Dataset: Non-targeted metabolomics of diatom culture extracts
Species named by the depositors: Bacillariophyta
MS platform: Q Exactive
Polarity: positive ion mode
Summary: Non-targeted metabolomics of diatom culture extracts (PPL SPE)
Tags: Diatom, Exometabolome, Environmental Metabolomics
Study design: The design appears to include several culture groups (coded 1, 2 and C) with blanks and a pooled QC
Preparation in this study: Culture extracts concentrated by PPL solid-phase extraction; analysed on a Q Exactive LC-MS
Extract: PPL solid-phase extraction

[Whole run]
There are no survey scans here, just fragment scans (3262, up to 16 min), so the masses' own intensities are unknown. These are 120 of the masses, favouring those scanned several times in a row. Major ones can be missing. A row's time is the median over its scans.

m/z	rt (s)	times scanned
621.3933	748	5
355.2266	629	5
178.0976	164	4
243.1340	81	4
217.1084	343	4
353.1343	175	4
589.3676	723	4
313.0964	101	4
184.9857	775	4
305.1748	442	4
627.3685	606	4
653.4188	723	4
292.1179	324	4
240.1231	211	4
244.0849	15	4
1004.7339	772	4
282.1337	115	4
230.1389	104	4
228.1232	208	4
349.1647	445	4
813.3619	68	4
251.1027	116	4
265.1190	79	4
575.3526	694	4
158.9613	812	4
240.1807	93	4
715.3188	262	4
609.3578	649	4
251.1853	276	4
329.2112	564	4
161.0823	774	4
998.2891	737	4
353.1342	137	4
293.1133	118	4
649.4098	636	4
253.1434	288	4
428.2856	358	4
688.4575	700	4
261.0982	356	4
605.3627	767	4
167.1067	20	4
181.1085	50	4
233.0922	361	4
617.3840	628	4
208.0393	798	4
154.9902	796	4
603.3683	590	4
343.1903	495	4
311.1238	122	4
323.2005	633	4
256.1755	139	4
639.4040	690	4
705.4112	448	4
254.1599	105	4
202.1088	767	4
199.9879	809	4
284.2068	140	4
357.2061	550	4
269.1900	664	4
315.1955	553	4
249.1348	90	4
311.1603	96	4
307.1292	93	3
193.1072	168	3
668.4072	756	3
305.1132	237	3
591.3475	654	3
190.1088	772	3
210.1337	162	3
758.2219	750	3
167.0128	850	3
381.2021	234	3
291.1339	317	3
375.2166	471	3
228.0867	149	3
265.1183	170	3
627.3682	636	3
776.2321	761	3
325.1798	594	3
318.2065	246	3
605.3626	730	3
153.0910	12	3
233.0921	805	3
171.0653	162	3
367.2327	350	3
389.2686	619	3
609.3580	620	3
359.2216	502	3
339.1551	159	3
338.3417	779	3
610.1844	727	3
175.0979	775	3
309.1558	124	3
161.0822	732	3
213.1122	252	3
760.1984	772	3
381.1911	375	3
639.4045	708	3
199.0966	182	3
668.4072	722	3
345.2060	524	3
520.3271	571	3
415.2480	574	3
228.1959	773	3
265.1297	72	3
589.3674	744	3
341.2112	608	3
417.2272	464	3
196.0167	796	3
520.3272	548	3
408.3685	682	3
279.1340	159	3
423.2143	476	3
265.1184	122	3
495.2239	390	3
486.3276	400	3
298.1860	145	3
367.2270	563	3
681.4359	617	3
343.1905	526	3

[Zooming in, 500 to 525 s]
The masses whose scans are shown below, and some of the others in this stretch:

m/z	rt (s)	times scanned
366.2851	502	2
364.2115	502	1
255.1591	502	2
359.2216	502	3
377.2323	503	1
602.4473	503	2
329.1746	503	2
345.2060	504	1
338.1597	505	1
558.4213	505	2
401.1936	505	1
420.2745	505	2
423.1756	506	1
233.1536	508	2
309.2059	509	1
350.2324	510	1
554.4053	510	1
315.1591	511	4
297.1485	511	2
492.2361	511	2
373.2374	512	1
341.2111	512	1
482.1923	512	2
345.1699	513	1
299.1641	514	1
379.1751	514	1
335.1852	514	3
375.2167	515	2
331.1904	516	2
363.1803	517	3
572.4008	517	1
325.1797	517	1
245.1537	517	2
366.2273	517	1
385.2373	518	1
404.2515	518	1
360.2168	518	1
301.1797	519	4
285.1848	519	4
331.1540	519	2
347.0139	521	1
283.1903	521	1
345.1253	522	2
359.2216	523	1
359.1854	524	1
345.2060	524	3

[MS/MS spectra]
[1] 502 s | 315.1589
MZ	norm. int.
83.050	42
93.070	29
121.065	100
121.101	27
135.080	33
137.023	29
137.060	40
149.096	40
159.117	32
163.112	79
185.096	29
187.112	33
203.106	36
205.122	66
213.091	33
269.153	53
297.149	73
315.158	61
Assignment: Ion formula C19H23O4+; adduct and structure open.
Fragment ions: 315.158: precursor | 297.149: C19H21O3+ | 269.153: C18H21O2+ | 213.091: C14H13O2+ | 205.122: C13H17O2+ | 203.106: C13H15O2+ | 187.112: C13H15O+ | 185.096: C13H13O+ | 163.112: C11H15O+ | 159.117: C12H15+ | 137.060: C8H9O2+ | 137.023: C7H5O3+ | 121.065: C8H9O+ | 93.070: C7H9+ | 83.050: C5H7O+

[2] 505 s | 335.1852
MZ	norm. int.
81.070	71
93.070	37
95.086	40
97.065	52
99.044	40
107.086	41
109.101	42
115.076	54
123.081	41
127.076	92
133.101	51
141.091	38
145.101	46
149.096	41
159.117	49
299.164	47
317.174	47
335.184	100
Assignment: Ion formula C19H27O5+; adduct and structure open.
Fragment ions: 335.184: precursor | 299.164: C19H23O3+ | 159.117: C12H15+ | 141.091: C8H13O2+ | 127.076: C7H11O2+ | 115.076: C6H11O2+ | 109.101: C8H13+ | 107.086: C8H11+ | 99.044: C5H7O2+ | 97.065: C6H9O+ | 95.086: C7H11+ | 93.070: C7H9+ | 81.070: C6H9+

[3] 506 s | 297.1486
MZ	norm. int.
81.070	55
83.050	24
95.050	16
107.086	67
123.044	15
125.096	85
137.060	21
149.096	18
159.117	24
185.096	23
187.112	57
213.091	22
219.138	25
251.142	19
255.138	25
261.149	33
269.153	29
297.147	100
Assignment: Ion formula C19H21O3+; adduct and structure open.
Fragment ions: 297.147: precursor | 269.153: C18H21O2+ | 255.138: C17H19O2+ | 251.142: C18H19O+ | 213.091: C14H13O2+ | 187.112: C13H15O+ | 185.096: C13H13O+ | 159.117: C12H15+ | 137.060: C8H9O2+ | 125.096: C8H13O+ | 123.044: C7H7O2+ | 107.086: C8H11+ | 95.050: C6H7O+ | 83.050: C5H7O+ | 81.070: C6H9+

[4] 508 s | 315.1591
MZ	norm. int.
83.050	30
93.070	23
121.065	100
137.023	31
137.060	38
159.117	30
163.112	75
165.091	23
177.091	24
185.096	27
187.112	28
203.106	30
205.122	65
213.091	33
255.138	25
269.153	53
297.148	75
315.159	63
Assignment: Ion formula C19H23O4+; adduct and structure open.
Fragment ions: 315.159: precursor | 297.148: C19H21O3+ | 269.153: C18H21O2+ | 255.138: C17H19O2+ | 213.091: C14H13O2+ | 205.122: C13H17O2+ | 203.106: C13H15O2+ | 187.112: C13H15O+ | 185.096: C13H13O+ | 177.091: C11H13O2+ | 165.091: C10H13O2+ | 163.112: C11H15O+ | 159.117: C12H15+ | 137.060: C8H9O2+ | 137.023: C7H5O3+ | 121.065: C8H9O+ | 93.070: C7H9+ | 83.050: C5H7O+

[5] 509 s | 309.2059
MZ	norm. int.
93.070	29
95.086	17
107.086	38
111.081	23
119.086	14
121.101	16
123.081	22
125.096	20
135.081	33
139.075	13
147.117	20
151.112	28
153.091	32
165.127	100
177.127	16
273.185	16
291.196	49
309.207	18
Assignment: Ion formula C18H29O4+; adduct and structure open.
Fragment ions: 309.207: precursor | 291.196: C18H27O3+ | 273.185: C18H25O2+ | 177.127: C12H17O+ | 165.127: C11H17O+ | 153.091: C9H13O2+ | 151.112: C10H15O+ | 147.117: C11H15+ | 139.075: C8H11O2+ | 125.096: C8H13O+ | 119.086: C9H11+ | 111.081: C7H11O+ | 107.086: C8H11+ | 95.086: C7H11+ | 93.070: C7H9+

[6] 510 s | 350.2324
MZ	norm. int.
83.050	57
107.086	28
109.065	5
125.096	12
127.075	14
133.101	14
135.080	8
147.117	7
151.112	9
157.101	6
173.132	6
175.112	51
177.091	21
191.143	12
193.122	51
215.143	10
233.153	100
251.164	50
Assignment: Ion formula C20H32NO4+; adduct and structure open.
Fragment ions: 251.164: C15H23O3+ | 233.153: C15H21O2+ | 215.143: C15H19O+ | 193.122: C12H17O2+ | 191.143: C13H19O+ | 177.091: C11H13O2+ | 175.112: C12H15O+ | 173.132: C13H17+ | 157.101: C12H13+ | 151.112: C10H15O+ | 147.117: C11H15+ | 127.075: C7H11O2+ | 125.096: C8H13O+ | 109.065: C7H9O+ | 107.086: C8H11+ | 83.050: C5H7O+

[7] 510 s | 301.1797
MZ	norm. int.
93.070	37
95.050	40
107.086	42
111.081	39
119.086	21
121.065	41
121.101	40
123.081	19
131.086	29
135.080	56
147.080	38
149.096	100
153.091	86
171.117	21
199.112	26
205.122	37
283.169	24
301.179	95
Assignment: Ion formula C19H25O3+; adduct and structure open.
Fragment ions: 301.179: precursor | 283.169: C19H23O2+ | 205.122: C13H17O2+ | 199.112: C14H15O+ | 171.117: C13H15+ | 153.091: C9H13O2+ | 147.080: C10H11O+ | 131.086: C10H11+ | 121.065: C8H9O+ | 119.086: C9H11+ | 111.081: C7H11O+ | 107.086: C8H11+ | 95.050: C6H7O+ | 93.070: C7H9+

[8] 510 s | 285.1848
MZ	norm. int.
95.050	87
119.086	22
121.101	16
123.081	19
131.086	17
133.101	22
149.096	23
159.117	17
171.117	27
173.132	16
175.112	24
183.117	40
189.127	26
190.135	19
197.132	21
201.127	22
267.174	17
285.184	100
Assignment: Ion formula C19H25O2+; adduct and structure open.
Fragment ions: 285.184: precursor | 201.127: C14H17O+ | 197.132: C15H17+ | 190.135: C13H18O+• | 189.127: C13H17O+ | 183.117: C14H15+ | 175.112: C12H15O+ | 173.132: C13H17+ | 171.117: C13H15+ | 159.117: C12H15+ | 131.086: C10H11+ | 119.086: C9H11+ | 95.050: C6H7O+

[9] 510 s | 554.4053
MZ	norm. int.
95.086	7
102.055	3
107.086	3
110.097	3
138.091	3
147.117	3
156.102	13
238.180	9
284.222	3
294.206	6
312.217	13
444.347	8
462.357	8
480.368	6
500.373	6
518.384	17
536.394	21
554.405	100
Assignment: Likely formula C31H55NO7 ([M+H]+, ion C31H56NO7+).
Fragment ions: 554.405: precursor | 536.394: C31H54NO6+ | 518.384: C31H52NO5+ | 500.373: C31H50NO4+ | 480.368: C28H50NO5+ | 462.357: C28H48NO4+ | 444.347: C28H46NO3+ | 312.217: C17H30NO4+ | 294.206: C17H28NO3+ | 284.222: C16H30NO3+ | 238.180: C14H24NO2+ | 156.102: C8H14NO2+ | 147.117: C11H15+ | 138.091: C8H12NO+ | 110.097: C7H12N+ | 107.086: C8H11+ | 102.055: C4H8NO2+ | 95.086: C7H11+

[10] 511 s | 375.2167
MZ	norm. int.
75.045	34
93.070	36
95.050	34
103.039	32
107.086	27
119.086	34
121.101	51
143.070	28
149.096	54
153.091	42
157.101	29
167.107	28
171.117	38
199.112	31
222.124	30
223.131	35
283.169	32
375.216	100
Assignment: Ion formula C22H31O5+; adduct and structure open.
Fragment ions: 375.216: precursor | 283.169: C19H23O2+ | 199.112: C14H15O+ | 171.117: C13H15+ | 167.107: C10H15O2+ | 157.101: C12H13+ | 153.091: C9H13O2+ | 143.070: C7H11O3+ | 119.086: C9H11+ | 107.086: C8H11+ | 103.039: C4H7O3+ | 95.050: C6H7O+ | 93.070: C7H9+ | 75.045: C3H7O2+

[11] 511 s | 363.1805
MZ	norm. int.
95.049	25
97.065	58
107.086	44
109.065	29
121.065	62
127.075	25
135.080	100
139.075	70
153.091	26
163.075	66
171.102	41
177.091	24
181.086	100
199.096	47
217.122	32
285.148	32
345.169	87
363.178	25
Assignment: Likely formula C20H26O6 ([M+H]+, ion C20H27O6+).
Fragment ions: 363.178: precursor | 345.169: C20H25O5+ | 285.148: C18H21O3+ | 217.122: C14H17O2+ | 199.096: C10H15O4+ | 181.086: C10H13O3+ | 177.091: C11H13O2+ | 171.102: C9H15O3+ | 163.075: C10H11O2+ | 153.091: C9H13O2+ | 139.075: C8H11O2+ | 127.075: C7H11O2+ | 121.065: C8H9O+ | 109.065: C7H9O+ | 107.086: C8H11+ | 97.065: C6H9O+ | 95.049: C6H7O+

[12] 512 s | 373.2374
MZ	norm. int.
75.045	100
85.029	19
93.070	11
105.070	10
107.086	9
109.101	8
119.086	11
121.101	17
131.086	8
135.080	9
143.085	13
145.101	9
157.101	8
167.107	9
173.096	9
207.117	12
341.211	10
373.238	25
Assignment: Ion formula C23H33O4+; adduct and structure open.
Fragment ions: 373.238: precursor | 341.211: C22H29O3+ | 173.096: C12H13O+ | 167.107: C10H15O2+ | 157.101: C12H13+ | 143.085: C11H11+ | 131.086: C10H11+ | 119.086: C9H11+ | 109.101: C8H13+ | 107.086: C8H11+ | 105.070: C8H9+ | 93.070: C7H9+ | 85.029: C4H5O2+ | 75.045: C3H7O2+

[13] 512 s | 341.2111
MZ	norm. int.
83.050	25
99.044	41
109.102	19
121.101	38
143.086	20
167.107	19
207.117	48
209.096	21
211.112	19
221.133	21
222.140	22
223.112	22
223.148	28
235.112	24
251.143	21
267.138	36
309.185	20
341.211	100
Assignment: Ion formula C22H29O3+; adduct and structure open.
Fragment ions: 341.211: precursor | 309.185: C21H25O2+ | 267.138: C18H19O2+ | 251.143: C18H19O+ | 223.148: C17H19+ | 223.112: C16H15O+ | 222.140: C17H18+• | 221.133: C17H17+ | 211.112: C15H15O+ | 209.096: C15H13O+ | 207.117: C16H15+ | 167.107: C10H15O2+ | 143.086: C11H11+ | 109.102: C8H13+ | 99.044: C5H7O2+ | 83.050: C5H7O+

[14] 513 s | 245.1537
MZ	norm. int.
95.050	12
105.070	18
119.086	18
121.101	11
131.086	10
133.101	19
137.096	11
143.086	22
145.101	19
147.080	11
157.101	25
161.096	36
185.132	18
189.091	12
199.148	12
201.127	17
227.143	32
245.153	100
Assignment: Ion formula C16H21O2+; adduct and structure open.
Fragment ions: 245.153: precursor | 227.143: C16H19O+ | 201.127: C14H17O+ | 199.148: C15H19+ | 189.091: C12H13O2+ | 185.132: C14H17+ | 161.096: C11H13O+ | 157.101: C12H13+ | 147.080: C10H11O+ | 143.086: C11H11+ | 137.096: C9H13O+ | 131.086: C10H11+ | 119.086: C9H11+ | 105.070: C8H9+ | 95.050: C6H7O+

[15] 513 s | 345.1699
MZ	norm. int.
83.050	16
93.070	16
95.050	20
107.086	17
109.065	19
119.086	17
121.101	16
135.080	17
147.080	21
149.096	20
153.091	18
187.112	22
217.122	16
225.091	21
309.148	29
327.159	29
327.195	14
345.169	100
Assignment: Elutes with scan 11, and together they fit one molecule, C20H26O6, as [M+H]+ there and [M+H-H2O]+ here. So this ion is probably C20H25O5+.
Fragment ions: 345.169: precursor | 327.159: C20H23O4+ | 309.148: C20H21O3+ | 225.091: C15H13O2+ | 217.122: C14H17O2+ | 187.112: C13H15O+ | 153.091: C9H13O2+ | 147.080: C10H11O+ | 119.086: C9H11+ | 109.065: C7H9O+ | 107.086: C8H11+ | 95.050: C6H7O+ | 93.070: C7H9+ | 83.050: C5H7O+

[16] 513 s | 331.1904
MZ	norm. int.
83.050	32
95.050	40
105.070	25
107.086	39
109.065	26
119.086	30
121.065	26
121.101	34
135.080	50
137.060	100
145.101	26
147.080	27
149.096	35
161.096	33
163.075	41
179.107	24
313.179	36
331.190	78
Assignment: Ion formula C20H27O4+; adduct and structure open.
Fragment ions: 331.190: precursor | 313.179: C20H25O3+ | 179.107: C11H15O2+ | 163.075: C10H11O2+ | 161.096: C11H13O+ | 147.080: C10H11O+ | 137.060: C8H9O2+ | 121.065: C8H9O+ | 119.086: C9H11+ | 109.065: C7H9O+ | 107.086: C8H11+ | 105.070: C8H9+ | 95.050: C6H7O+ | 83.050: C5H7O+

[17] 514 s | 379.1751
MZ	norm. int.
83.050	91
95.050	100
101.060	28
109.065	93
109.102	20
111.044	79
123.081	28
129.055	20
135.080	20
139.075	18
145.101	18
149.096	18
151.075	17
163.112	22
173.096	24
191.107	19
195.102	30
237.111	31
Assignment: Likely formula C20H26O7 ([M+H]+, ion C20H27O7+).
Fragment ions: 237.111: C13H17O4+ | 195.102: C11H15O3+ | 191.107: C12H15O2+ | 173.096: C12H13O+ | 163.112: C11H15O+ | 151.075: C9H11O2+ | 139.075: C8H11O2+ | 129.055: C6H9O3+ | 111.044: C6H7O2+ | 109.102: C8H13+ | 109.065: C7H9O+ | 101.060: C5H9O2+ | 95.050: C6H7O+ | 83.050: C5H7O+

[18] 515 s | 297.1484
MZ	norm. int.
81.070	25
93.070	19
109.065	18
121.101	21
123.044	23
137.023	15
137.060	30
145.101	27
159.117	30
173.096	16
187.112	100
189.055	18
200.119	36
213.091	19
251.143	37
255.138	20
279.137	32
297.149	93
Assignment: Ion formula C19H21O3+; adduct and structure open.
Fragment ions: 297.149: precursor | 279.137: C19H19O2+ | 255.138: C17H19O2+ | 251.143: C18H19O+ | 213.091: C14H13O2+ | 200.119: C14H16O+• | 189.055: C11H9O3+ | 187.112: C13H15O+ | 173.096: C12H13O+ | 159.117: C12H15+ | 137.060: C8H9O2+ | 137.023: C7H5O3+ | 123.044: C7H7O2+ | 109.065: C7H9O+ | 93.070: C7H9+ | 81.070: C6H9+

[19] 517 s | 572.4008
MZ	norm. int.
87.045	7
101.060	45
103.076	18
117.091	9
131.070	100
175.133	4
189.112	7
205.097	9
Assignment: Likely formula C27H54O11 ([M+NH4]+, ion C27H58NO11+). Class: Organooxygen compounds.
Fragment ions: 189.112: C9H17O4+ | 131.070: C6H11O3+ | 117.091: C6H13O2+ | 103.076: C5H11O2+ | 101.060: C5H9O2+ | 87.045: C4H7O2+

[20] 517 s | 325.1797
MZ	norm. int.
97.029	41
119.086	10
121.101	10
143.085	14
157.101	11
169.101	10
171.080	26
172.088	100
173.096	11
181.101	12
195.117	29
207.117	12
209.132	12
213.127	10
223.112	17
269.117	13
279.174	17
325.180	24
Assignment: Ion formula C21H25O3+; adduct and structure open.
Fragment ions: 325.180: precursor | 279.174: C20H23O+ | 269.117: C17H17O3+ | 223.112: C16H15O+ | 213.127: C15H17O+ | 209.132: C16H17+ | 207.117: C16H15+ | 195.117: C15H15+ | 181.101: C14H13+ | 173.096: C12H13O+ | 172.088: C12H12O+• | 171.080: C12H11O+ | 169.101: C13H13+ | 157.101: C12H13+ | 143.085: C11H11+ | 119.086: C9H11+ | 97.029: C5H5O2+

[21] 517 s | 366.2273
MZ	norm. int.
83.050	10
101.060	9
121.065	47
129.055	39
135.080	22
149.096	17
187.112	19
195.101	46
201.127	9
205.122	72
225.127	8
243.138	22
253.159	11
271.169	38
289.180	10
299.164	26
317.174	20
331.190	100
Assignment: Ion formula C20H32NO5+; adduct and structure open.
Fragment ions: 331.190: C20H27O4+ | 317.174: C19H25O4+ | 299.164: C19H23O3+ | 289.180: C18H25O3+ | 271.169: C18H23O2+ | 253.159: C18H21O+ | 205.122: C13H17O2+ | 201.127: C14H17O+ | 195.101: C11H15O3+ | 187.112: C13H15O+ | 129.055: C6H9O3+ | 121.065: C8H9O+ | 101.060: C5H9O2+ | 83.050: C5H7O+

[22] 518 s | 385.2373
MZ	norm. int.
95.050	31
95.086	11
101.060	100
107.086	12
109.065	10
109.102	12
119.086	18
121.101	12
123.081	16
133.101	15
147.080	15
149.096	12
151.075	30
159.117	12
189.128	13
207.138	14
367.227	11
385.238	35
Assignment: Ion formula C24H33O4+; adduct and structure open.
Fragment ions: 385.238: precursor | 367.227: C24H31O3+ | 207.138: C13H19O2+ | 189.128: C13H17O+ | 159.117: C12H15+ | 151.075: C9H11O2+ | 147.080: C10H11O+ | 119.086: C9H11+ | 109.102: C8H13+ | 109.065: C7H9O+ | 107.086: C8H11+ | 101.060: C5H9O2+ | 95.086: C7H11+ | 95.050: C6H7O+

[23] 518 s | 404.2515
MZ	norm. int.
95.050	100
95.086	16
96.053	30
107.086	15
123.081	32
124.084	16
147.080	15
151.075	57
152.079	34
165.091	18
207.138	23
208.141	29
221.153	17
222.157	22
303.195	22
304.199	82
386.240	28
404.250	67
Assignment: Losses from the precursor: H2O to 386.240. By mass alone: 107.086 C8H11+, 95.086 C7H11+, 95.050 C6H7O+.

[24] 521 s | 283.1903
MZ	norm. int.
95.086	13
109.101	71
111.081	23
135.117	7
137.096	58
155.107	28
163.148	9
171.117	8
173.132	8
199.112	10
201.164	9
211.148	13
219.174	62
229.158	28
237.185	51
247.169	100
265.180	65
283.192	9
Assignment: Ion formula C16H27O4+; adduct and structure open.
Fragment ions: 283.192: precursor | 265.180: C16H25O3+ | 247.169: C16H23O2+ | 237.185: C15H25O2+ | 229.158: C16H21O+ | 219.174: C15H23O+ | 211.148: C16H19+ | 201.164: C15H21+ | 199.112: C14H15O+ | 173.132: C13H17+ | 171.117: C13H15+ | 163.148: C12H19+ | 155.107: C9H15O2+ | 137.096: C9H13O+ | 135.117: C10H15+ | 111.081: C7H11O+ | 109.101: C8H13+ | 95.086: C7H11+

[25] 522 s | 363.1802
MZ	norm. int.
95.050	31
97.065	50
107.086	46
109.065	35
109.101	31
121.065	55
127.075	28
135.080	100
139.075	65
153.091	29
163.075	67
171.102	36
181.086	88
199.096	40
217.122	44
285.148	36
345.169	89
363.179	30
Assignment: Likely formula C20H26O6 ([M+H]+, ion C20H27O6+).
Fragment ions: 363.179: precursor | 285.148: C18H21O3+ | 217.122: C14H17O2+ | 199.096: C10H15O4+ | 181.086: C10H13O3+ | 171.102: C9H15O3+ | 163.075: C10H11O2+ | 153.091: C9H13O2+ | 139.075: C8H11O2+ | 127.075: C7H11O2+ | 121.065: C8H9O+ | 109.101: C8H13+ | 109.065: C7H9O+ | 107.086: C8H11+ | 97.065: C6H9O+ | 95.050: C6H7O+

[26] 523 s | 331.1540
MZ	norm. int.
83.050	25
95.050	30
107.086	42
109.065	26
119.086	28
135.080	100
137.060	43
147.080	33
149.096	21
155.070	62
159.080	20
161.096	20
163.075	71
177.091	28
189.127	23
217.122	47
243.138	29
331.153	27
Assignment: Ion formula C19H23O5+; adduct and structure open.
Fragment ions: 331.153: precursor | 243.138: C16H19O2+ | 217.122: C14H17O2+ | 189.127: C13H17O+ | 177.091: C11H13O2+ | 163.075: C10H11O2+ | 161.096: C11H13O+ | 159.080: C11H11O+ | 155.070: C8H11O3+ | 147.080: C10H11O+ | 137.060: C8H9O2+ | 119.086: C9H11+ | 109.065: C7H9O+ | 107.086: C8H11+ | 95.050: C6H7O+ | 83.050: C5H7O+

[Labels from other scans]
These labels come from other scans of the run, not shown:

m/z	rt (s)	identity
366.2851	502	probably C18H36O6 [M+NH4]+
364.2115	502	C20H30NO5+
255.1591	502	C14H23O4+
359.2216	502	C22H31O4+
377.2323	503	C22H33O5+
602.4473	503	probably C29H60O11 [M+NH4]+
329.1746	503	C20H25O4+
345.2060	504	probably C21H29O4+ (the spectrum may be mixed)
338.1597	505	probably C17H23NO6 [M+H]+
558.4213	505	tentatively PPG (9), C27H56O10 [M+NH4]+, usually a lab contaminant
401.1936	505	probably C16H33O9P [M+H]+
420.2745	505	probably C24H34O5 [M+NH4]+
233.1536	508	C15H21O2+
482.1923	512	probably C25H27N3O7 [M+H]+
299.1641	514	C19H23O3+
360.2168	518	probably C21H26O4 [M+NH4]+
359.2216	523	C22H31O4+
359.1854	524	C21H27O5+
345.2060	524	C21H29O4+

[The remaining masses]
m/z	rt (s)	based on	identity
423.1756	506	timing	probably [M+Na]+ of the molecule that gives 401.1936 (C16H33O9P)
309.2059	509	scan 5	C18H29O4+
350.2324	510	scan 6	C20H32NO4+
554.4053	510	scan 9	probably C31H55NO7 [M+H]+
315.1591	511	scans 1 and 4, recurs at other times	C19H23O4+ (perhaps background, or a peak's tail)
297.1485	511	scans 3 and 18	C19H21O3+
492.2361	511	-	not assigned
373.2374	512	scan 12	C23H33O4+
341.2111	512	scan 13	C22H29O3+
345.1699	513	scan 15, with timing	probably [M+H-H2O]+ of the molecule that gives 363.1803 (C20H26O6)
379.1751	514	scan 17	probably C20H26O7 [M+H]+
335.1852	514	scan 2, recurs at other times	C19H27O5+ (perhaps background, or a peak's tail)
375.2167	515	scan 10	C22H31O5+
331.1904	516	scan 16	C20H27O4+
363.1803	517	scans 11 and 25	probably C20H26O6 [M+H]+
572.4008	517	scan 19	probably C27H54O11 [M+NH4]+
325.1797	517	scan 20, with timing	probably [M+H-H2O]+ of the molecule that gives 360.2168 (C21H26O4)
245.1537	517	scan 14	C16H21O2+
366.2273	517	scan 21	C20H32NO5+
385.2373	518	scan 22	C24H33O4+
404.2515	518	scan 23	not assigned
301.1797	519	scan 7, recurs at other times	C19H25O3+ (perhaps background, or a peak's tail)
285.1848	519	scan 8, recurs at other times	C19H25O2+ (perhaps background, or a peak's tail)
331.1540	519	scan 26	C19H23O5+
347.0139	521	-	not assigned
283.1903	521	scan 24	C16H27O4+
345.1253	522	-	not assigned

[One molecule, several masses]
- At 505 s, 2 masses probably come from one molecule, C16H33O9P: 401.1936 [M+H]+ and 423.1756 [M+Na]+.
- At 517 s, 2 masses probably come from one molecule, C20H26O6: 363.1803 [M+H]+ and 345.1699 [M+H-H2O]+.
- At 518 s, 2 masses probably come from one molecule, C21H26O4: 360.2168 [M+NH4]+ and 325.1797 [M+H-H2O]+.